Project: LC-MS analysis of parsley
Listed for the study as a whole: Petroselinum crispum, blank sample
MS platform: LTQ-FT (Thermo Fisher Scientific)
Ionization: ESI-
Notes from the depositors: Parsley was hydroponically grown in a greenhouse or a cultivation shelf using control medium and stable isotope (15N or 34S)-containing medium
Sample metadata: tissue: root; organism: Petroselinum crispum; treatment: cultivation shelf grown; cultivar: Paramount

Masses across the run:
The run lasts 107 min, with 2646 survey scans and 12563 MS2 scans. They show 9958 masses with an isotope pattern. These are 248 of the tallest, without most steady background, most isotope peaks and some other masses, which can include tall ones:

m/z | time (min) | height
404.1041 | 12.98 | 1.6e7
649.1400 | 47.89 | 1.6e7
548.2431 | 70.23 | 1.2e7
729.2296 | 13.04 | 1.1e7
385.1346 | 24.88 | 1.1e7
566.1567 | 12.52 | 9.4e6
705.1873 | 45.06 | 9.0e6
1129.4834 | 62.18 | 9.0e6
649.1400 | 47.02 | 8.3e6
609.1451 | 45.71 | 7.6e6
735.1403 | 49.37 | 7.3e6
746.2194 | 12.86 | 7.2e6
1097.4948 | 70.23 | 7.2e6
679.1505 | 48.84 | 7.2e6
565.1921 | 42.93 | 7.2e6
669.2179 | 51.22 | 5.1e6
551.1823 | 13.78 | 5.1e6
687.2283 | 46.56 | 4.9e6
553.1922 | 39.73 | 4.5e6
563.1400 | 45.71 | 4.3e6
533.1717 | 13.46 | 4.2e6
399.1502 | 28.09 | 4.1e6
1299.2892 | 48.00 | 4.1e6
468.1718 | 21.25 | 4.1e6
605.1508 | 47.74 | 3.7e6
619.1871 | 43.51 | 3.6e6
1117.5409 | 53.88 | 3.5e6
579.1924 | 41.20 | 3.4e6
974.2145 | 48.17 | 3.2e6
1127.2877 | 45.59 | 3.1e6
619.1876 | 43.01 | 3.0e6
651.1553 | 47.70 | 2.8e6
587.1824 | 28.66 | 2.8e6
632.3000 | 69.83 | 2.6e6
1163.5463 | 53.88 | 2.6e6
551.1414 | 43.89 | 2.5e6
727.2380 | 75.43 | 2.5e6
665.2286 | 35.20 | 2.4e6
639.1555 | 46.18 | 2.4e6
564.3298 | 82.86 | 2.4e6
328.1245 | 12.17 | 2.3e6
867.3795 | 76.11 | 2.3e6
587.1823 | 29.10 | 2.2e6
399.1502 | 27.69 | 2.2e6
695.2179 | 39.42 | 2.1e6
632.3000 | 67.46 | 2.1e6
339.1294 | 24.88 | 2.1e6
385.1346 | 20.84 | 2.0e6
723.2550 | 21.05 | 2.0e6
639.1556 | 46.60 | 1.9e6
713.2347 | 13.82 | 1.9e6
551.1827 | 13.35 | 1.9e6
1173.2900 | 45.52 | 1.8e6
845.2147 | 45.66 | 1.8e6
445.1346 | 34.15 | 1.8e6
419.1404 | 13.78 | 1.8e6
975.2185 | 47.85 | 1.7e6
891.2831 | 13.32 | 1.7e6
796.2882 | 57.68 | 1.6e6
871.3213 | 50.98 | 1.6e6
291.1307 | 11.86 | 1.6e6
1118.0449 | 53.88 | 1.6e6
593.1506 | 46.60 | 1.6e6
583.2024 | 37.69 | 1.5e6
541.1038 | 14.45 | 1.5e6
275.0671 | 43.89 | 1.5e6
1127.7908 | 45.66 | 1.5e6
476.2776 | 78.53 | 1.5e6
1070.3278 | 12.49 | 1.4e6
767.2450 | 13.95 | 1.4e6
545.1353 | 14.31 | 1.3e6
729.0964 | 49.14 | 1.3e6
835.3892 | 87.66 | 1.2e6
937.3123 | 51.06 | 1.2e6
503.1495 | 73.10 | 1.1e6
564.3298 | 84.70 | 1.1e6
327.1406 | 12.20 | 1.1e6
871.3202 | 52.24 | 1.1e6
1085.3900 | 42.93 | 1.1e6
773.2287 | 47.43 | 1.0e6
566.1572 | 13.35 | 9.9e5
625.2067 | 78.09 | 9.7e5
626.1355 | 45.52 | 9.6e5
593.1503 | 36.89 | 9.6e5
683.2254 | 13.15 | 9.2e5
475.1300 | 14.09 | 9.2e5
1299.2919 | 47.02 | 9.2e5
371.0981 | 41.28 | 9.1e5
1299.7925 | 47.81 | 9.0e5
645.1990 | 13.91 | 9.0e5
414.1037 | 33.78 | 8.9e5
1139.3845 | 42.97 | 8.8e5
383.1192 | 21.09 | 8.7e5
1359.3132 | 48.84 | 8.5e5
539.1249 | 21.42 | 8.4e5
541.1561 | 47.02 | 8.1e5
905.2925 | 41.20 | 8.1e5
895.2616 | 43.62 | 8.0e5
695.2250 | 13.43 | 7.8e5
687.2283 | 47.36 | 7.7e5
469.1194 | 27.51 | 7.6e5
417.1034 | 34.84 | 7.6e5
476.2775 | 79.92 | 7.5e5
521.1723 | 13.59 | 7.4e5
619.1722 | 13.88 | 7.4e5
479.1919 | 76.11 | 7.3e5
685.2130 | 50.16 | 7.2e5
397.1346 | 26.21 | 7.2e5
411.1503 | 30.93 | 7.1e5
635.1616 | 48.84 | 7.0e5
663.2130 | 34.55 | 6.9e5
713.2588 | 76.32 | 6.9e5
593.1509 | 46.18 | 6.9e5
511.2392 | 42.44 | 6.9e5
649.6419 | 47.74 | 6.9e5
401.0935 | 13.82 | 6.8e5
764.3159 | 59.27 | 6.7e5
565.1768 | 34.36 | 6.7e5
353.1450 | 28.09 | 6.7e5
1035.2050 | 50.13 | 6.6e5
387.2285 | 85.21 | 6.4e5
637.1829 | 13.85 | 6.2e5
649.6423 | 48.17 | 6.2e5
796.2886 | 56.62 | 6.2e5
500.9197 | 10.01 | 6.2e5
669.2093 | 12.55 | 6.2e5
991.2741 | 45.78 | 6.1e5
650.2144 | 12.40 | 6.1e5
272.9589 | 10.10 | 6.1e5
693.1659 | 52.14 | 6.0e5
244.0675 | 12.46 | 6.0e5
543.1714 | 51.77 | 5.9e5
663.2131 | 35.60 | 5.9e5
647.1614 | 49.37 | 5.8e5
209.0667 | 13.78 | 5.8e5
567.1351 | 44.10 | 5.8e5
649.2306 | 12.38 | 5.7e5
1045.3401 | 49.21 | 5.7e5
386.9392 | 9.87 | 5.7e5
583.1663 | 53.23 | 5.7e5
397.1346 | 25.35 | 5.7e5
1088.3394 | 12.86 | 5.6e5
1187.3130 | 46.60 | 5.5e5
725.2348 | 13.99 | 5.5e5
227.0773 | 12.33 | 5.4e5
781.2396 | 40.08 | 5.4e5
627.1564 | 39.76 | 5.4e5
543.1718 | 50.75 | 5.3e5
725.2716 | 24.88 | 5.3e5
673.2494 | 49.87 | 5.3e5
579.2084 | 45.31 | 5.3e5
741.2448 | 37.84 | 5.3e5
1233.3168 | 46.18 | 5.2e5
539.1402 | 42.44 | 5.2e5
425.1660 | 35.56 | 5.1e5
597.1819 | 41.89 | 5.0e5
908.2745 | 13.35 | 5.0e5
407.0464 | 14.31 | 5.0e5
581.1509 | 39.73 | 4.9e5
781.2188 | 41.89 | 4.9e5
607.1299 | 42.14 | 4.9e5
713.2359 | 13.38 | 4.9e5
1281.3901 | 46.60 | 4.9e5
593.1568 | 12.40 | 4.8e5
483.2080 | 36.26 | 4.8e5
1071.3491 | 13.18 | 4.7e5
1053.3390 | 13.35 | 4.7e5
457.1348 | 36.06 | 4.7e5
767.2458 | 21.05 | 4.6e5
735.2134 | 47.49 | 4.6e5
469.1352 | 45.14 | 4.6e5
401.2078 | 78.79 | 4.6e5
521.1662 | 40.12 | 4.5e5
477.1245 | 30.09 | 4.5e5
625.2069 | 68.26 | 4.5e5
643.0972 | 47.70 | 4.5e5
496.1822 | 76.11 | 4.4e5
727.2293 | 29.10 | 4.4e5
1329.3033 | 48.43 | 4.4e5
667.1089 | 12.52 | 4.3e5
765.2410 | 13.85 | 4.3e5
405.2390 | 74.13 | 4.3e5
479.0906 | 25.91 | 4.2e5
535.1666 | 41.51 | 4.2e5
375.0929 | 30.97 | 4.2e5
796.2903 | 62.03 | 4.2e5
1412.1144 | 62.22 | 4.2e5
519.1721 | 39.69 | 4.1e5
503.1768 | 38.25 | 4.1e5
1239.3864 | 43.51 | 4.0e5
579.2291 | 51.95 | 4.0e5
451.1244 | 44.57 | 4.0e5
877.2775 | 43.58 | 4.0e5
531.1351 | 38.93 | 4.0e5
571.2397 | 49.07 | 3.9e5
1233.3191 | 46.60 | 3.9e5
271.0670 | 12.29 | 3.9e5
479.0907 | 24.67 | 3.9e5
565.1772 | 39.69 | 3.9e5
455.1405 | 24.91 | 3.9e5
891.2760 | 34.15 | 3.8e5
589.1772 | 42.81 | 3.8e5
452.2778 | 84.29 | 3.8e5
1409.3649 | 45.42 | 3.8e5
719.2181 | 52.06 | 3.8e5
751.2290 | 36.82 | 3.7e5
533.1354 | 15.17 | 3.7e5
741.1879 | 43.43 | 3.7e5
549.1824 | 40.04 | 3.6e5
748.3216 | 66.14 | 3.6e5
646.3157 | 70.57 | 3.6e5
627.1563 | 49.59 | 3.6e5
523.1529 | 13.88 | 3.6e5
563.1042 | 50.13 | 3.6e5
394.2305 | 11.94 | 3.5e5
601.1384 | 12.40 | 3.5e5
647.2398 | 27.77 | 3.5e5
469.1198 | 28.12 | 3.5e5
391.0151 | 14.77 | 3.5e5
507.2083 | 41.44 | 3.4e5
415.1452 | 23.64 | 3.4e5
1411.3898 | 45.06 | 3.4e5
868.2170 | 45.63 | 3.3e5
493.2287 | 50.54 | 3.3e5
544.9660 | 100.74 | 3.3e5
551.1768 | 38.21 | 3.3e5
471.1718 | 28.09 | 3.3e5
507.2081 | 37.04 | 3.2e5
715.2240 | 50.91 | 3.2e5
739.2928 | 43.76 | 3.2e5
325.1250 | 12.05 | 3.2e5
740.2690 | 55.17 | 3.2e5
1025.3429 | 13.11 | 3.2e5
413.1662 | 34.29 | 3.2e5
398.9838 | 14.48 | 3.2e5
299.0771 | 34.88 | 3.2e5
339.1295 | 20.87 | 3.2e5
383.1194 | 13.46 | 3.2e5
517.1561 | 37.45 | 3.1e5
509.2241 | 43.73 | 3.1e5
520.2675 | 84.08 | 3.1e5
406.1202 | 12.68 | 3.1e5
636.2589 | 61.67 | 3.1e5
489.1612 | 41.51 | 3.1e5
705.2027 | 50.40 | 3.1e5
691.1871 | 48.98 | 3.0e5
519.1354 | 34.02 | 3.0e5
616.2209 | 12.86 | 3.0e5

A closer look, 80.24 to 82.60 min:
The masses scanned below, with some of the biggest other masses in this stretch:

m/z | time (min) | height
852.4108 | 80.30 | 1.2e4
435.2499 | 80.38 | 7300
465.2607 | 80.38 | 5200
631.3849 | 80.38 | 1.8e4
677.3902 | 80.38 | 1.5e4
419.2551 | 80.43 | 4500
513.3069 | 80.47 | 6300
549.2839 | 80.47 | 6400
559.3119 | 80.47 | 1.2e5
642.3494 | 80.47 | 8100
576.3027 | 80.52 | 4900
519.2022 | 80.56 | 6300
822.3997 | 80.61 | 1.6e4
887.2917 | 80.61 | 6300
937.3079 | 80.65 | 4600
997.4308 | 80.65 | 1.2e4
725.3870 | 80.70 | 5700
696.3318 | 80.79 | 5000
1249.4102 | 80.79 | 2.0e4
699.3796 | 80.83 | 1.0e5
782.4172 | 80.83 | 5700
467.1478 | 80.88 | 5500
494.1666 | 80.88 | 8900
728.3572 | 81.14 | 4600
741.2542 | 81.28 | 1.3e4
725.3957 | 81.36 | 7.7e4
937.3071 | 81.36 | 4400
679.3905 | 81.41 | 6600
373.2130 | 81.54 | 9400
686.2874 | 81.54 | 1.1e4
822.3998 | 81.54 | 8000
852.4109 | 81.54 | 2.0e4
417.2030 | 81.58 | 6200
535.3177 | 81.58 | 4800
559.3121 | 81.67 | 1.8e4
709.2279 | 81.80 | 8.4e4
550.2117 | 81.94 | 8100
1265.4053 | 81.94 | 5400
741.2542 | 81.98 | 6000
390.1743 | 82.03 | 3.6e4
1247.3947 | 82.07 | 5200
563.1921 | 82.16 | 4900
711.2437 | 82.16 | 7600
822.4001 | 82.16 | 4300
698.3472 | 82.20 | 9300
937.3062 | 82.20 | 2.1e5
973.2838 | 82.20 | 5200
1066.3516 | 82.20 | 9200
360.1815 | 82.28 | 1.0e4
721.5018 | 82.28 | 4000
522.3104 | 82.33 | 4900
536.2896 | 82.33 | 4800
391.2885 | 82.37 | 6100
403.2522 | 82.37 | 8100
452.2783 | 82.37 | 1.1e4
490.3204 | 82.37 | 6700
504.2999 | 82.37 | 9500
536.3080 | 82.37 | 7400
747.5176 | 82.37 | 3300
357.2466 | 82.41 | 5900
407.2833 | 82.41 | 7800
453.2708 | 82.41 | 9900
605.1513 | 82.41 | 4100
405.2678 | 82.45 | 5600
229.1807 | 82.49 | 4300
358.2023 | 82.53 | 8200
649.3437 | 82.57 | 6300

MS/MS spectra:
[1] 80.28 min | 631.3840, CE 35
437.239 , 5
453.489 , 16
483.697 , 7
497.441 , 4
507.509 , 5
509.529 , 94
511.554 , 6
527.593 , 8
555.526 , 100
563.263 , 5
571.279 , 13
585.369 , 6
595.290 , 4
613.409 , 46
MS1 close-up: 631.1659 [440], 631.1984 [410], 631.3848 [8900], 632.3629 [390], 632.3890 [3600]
Ion formula probably C36H55O9-. Another ion of the same compound would help confirm this. Some main peaks are unassigned, so the spectrum may be mixed.

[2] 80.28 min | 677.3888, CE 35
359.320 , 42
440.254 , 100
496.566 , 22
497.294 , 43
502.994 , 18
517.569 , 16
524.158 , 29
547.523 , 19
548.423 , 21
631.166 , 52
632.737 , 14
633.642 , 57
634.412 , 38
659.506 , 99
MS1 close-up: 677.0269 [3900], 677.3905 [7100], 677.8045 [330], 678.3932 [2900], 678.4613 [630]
Ion formula probably C37H57O11-. A better scan would help confirm this. Some main peaks are unassigned, so the spectrum may be mixed.

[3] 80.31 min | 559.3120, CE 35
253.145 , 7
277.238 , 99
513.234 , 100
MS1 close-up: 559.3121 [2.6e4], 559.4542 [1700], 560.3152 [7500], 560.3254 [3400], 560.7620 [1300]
Ion formula probably C28H47O11-. Some main peaks are unassigned, so the spectrum may be mixed.

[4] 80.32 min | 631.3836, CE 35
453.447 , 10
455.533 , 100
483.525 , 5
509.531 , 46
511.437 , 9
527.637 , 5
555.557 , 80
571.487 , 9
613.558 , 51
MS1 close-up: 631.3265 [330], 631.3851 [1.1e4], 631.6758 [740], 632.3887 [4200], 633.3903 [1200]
Ion formula probably C36H55O9-. Another ion of the same compound would help confirm this. Some main peaks are unassigned, so the spectrum may be mixed.

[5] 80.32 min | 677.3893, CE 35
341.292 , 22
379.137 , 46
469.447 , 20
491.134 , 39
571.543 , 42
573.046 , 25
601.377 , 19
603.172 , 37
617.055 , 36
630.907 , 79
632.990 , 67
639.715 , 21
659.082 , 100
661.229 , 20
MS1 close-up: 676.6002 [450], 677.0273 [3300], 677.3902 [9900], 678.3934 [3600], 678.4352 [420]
Ion formula probably C37H57O11-. A better scan would help confirm this. Some main peaks are unassigned, so the spectrum may be mixed.

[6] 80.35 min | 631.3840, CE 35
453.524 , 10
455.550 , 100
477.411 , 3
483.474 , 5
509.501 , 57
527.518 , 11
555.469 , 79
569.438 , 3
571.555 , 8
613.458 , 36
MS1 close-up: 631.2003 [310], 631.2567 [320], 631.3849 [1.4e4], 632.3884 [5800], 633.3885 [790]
Ion formula probably C36H55O9-. Another ion of the same compound would help confirm this. Some main peaks are unassigned, so the spectrum may be mixed.

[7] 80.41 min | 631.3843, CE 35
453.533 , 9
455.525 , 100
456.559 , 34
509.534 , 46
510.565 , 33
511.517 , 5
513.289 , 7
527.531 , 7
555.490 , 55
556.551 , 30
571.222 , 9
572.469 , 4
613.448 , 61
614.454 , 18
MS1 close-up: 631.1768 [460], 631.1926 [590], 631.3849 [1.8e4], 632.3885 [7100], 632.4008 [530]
Ion formula probably C36H55O9-. Another ion of the same compound would help confirm this. Some main peaks are unassigned, so the spectrum may be mixed.

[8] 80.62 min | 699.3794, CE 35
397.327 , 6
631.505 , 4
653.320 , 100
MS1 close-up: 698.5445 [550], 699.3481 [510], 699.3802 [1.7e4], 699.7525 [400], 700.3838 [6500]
No confident formula. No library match.

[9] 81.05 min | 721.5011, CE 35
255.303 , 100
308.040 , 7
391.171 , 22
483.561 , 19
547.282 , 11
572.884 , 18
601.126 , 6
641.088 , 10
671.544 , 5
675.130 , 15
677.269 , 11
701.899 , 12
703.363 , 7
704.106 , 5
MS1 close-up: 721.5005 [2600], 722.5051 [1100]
Ion formula probably C38H74O10P-.

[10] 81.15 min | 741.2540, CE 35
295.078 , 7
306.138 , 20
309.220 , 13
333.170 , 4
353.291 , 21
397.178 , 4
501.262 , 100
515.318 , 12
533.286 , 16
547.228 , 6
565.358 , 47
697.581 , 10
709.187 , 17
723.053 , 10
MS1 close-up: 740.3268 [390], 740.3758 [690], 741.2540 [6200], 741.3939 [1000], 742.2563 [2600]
[M-H]- of C38H42N6O6S2, probably CN(CCCn1nnc2cc(CNCC(O)c3ccc(O)c4[nH]c(=O)ccc34)ccc21)C1CCC(OC(=O)C(O)(c2cccs2)c2cccs2)CC1.
Chance of each structure for C38H42N6O6S2 [M-H]-:
- CN(CCCn1nnc2cc(CNCC(O)c3ccc(O)c4[nH]c(=O)ccc34)ccc21)C1CCC(OC(=O)C(O)(c2cccs2)c2cccs2)CC1 73%
- none of these 27%
Assigned peaks:
- 306.138 = C13H24NO5S-
- 333.170 = C19H25O5-
- 515.318 = C35H39N4-

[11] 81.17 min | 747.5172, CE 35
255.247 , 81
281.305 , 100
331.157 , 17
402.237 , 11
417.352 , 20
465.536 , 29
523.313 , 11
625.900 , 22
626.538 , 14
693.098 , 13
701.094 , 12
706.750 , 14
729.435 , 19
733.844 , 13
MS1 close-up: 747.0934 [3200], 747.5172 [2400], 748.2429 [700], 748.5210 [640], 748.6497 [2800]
Ion formula probably C40H76O10P-. Some main peaks are unassigned, so the spectrum may be mixed. The spectrum may be mixed.

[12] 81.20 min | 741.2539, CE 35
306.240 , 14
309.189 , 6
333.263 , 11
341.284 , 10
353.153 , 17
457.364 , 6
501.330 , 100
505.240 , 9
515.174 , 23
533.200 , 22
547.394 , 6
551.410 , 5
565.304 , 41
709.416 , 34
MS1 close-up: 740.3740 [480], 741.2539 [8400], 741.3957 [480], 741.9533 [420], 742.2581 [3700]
Ion formula probably C38H41N6O6S2-. A better scan would help confirm this.

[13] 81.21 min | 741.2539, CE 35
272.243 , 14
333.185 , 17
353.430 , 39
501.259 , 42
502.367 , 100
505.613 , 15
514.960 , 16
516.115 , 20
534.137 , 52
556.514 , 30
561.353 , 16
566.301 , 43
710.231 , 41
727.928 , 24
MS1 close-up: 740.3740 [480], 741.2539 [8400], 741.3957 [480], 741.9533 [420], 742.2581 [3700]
Ion formula probably C38H41N6O6S2-.

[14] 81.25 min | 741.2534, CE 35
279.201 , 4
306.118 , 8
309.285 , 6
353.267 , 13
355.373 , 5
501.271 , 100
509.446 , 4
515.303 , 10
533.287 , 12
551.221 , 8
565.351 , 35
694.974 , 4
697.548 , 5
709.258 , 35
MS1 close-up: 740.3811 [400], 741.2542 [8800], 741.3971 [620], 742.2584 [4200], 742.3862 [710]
Ion formula probably C38H41N6O6S2-. A better scan would help confirm this.

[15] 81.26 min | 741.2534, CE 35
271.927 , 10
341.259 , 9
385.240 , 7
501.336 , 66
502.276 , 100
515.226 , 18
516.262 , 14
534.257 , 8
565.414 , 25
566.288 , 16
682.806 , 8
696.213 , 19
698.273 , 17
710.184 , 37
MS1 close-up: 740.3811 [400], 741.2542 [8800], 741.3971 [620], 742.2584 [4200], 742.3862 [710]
Ion formula probably C38H41N6O6S2-. A better scan would help confirm this.

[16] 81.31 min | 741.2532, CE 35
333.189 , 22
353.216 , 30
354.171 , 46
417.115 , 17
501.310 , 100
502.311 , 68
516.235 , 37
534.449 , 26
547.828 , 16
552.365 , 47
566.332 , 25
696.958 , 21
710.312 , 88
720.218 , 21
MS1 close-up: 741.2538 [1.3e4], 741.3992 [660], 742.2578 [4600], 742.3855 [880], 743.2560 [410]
Ion formula probably C38H41N6O6S2-. A better scan would help confirm this.

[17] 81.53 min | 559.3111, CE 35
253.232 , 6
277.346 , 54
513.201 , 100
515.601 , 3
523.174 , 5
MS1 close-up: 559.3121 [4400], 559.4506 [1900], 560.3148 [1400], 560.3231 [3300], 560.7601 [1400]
Ion formula probably C28H47O11-. A better scan would help confirm this. Some main peaks are unassigned, so the spectrum may be mixed.

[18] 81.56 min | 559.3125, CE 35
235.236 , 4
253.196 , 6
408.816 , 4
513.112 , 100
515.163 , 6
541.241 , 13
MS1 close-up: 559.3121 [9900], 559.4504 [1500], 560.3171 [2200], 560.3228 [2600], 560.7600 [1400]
Ion formula probably C28H47O11-. A better scan would help confirm this. Some main peaks are unassigned, so the spectrum may be mixed.

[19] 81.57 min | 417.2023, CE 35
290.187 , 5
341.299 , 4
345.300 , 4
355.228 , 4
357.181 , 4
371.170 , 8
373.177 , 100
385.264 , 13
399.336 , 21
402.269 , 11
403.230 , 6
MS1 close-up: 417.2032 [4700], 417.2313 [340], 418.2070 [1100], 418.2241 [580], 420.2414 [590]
Ion formula probably C22H29N2O6-.
Assigned peaks:
- 357.181 = C20H25N2O4- (C2H4O2 lost)
- 373.177 = C20H25N2O5- (C2H4O lost)

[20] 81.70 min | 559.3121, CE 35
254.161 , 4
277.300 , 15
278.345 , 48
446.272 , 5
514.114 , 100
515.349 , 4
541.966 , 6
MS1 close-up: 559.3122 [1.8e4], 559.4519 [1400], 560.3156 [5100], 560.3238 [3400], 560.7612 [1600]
Ion formula probably C28H47O11-. A better scan would help confirm this. Some main peaks are unassigned, so the spectrum may be mixed.

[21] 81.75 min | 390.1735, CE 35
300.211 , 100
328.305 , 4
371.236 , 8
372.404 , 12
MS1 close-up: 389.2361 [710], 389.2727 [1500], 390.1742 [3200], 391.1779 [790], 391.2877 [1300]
Ranked ion formulas (unconfirmed): C21H28NO4S-, score 0.17. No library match.

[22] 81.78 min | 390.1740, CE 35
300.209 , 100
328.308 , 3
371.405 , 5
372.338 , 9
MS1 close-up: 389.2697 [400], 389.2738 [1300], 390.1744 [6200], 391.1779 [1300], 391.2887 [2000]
Ranked ion formulas (unconfirmed): C21H28NO4S-, score 0.16. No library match.

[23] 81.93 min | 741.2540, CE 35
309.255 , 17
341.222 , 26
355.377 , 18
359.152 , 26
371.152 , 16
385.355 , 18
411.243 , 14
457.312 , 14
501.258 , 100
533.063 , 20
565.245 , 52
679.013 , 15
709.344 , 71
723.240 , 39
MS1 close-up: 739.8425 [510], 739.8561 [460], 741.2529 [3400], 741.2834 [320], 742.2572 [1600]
[M-H]- of C38H42N6O6S2, probably CN(CCCn1nnc2cc(CNCC(O)c3ccc(O)c4[nH]c(=O)ccc34)ccc21)C1CCC(OC(=O)C(O)(c2cccs2)c2cccs2)CC1.

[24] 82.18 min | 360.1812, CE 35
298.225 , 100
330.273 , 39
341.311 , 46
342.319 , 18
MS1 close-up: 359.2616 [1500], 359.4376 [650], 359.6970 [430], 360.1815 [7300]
Ion formula probably C20H26NO5-. Some main peaks are unassigned, so the spectrum may be mixed.

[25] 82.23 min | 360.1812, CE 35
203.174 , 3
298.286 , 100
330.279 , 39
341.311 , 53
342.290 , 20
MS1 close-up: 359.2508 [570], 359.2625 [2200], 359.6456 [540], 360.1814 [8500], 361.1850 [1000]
Ion formula probably C20H26NO5-. A better scan would help confirm this. Some main peaks are unassigned, so the spectrum may be mixed.

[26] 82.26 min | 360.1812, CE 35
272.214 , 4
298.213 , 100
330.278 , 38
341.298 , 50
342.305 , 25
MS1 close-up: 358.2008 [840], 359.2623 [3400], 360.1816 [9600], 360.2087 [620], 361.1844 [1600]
Ion formula probably C20H26NO5-. A better scan would help confirm this. Some main peaks are unassigned, so the spectrum may be mixed.

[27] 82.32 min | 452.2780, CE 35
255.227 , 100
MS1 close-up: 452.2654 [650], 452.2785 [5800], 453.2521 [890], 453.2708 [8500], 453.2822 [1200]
Ion formula probably C21H43NO7P-.

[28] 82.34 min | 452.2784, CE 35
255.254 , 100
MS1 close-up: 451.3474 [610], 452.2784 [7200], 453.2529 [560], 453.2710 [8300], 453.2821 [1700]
Ion formula probably C21H43NO7P-. A better scan would help confirm this.

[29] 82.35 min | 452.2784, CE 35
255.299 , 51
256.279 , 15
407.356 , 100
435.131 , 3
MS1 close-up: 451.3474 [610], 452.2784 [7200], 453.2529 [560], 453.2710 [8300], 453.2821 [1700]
Ion formula probably C21H43NO7P-. A better scan would help confirm this. Some main peaks are unassigned, so the spectrum may be mixed.

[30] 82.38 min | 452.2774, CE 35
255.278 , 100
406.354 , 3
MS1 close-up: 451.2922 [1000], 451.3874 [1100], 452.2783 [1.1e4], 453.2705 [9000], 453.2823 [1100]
Ion formula probably C21H43NO7P-. A better scan would help confirm this.

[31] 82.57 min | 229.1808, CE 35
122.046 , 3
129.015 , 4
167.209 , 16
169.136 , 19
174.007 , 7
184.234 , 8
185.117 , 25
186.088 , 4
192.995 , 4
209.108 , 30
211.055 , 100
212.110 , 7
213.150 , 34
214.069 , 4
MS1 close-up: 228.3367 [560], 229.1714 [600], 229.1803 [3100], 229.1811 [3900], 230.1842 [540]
Ion formula probably C13H25O3-. Some main peaks are unassigned, so the spectrum may be mixed.

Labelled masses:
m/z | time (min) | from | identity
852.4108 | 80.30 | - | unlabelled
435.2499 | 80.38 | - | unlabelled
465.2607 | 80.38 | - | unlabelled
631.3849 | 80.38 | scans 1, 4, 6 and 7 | tentatively C36H55O9- (the spectrum may be mixed)
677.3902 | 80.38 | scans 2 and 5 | tentatively C37H57O11- (the spectrum may be mixed)
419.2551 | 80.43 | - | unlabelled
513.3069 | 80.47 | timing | probably [M-H]- of the molecule that gives 559.3119 (tentatively C27H46O9)
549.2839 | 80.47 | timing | probably [M+Cl]- of the molecule that gives 559.3119 (tentatively C27H46O9)
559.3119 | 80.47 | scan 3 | tentatively C28H47O11- (the spectrum may be mixed), which with 513.3069, 549.2839 and 576.3027 fits [M+HCOO]- of C27H46O9
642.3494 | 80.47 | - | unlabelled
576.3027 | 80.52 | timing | probably [M+NO3]- of the molecule that gives 559.3119 (tentatively C27H46O9)
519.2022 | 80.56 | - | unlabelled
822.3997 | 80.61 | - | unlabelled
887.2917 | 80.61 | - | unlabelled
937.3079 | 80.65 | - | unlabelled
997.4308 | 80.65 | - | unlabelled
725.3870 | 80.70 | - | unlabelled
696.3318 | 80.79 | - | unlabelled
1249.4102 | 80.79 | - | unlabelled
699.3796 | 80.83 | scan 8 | unlabelled
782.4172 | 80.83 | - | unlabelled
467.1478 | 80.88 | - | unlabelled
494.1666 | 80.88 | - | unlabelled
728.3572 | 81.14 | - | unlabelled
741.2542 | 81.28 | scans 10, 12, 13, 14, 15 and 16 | likely CN(CCCn1nnc2cc(CNCC(O)c3ccc(O)c4[nH]c(=O)ccc34)ccc21)C1CCC(OC(=O)C(O)(c2cccs2)c2cccs2)CC1, C38H42N6O6S2 [M-H]-
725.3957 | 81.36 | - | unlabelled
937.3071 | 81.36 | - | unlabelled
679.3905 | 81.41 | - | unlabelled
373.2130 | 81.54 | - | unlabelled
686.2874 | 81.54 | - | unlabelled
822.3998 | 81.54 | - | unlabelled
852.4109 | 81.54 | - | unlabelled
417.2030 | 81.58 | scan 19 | tentatively C22H29N2O6-
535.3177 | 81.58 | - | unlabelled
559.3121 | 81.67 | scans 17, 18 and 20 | tentatively C28H47O11- (the spectrum may be mixed)
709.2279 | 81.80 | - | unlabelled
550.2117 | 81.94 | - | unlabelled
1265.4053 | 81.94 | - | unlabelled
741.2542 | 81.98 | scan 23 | likely CN(CCCn1nnc2cc(CNCC(O)c3ccc(O)c4[nH]c(=O)ccc34)ccc21)C1CCC(OC(=O)C(O)(c2cccs2)c2cccs2)CC1, C38H42N6O6S2 [M-H]-
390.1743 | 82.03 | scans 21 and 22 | unlabelled
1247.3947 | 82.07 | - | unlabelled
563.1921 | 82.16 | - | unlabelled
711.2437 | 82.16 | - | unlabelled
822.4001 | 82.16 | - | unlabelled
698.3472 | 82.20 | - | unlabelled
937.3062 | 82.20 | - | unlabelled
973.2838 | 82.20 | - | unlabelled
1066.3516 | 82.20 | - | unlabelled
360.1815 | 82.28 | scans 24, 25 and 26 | tentatively C20H26NO5- (the spectrum may be mixed)
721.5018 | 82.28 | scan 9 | tentatively C38H74O10P-
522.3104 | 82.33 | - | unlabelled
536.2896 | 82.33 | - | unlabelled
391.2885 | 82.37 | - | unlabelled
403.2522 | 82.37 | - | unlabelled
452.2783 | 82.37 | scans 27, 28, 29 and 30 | tentatively C21H43NO7P-
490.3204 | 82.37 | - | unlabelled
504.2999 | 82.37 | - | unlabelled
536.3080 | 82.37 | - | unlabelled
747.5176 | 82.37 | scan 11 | tentatively C40H76O10P- (the spectrum may be mixed)
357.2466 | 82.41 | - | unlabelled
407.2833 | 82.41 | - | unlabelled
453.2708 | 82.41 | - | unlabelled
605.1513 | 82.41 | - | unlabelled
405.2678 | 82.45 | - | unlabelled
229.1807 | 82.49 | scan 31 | tentatively C13H25O3- (the spectrum may be mixed)
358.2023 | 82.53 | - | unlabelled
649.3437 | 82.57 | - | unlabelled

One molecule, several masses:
- At 80.47 min, 4 masses probably come from one molecule, C27H46O9: 559.3119 [M+HCOO]-, 513.3069 [M-H]-, 549.2839 [M+Cl]- and 576.3027 [M+NO3]-.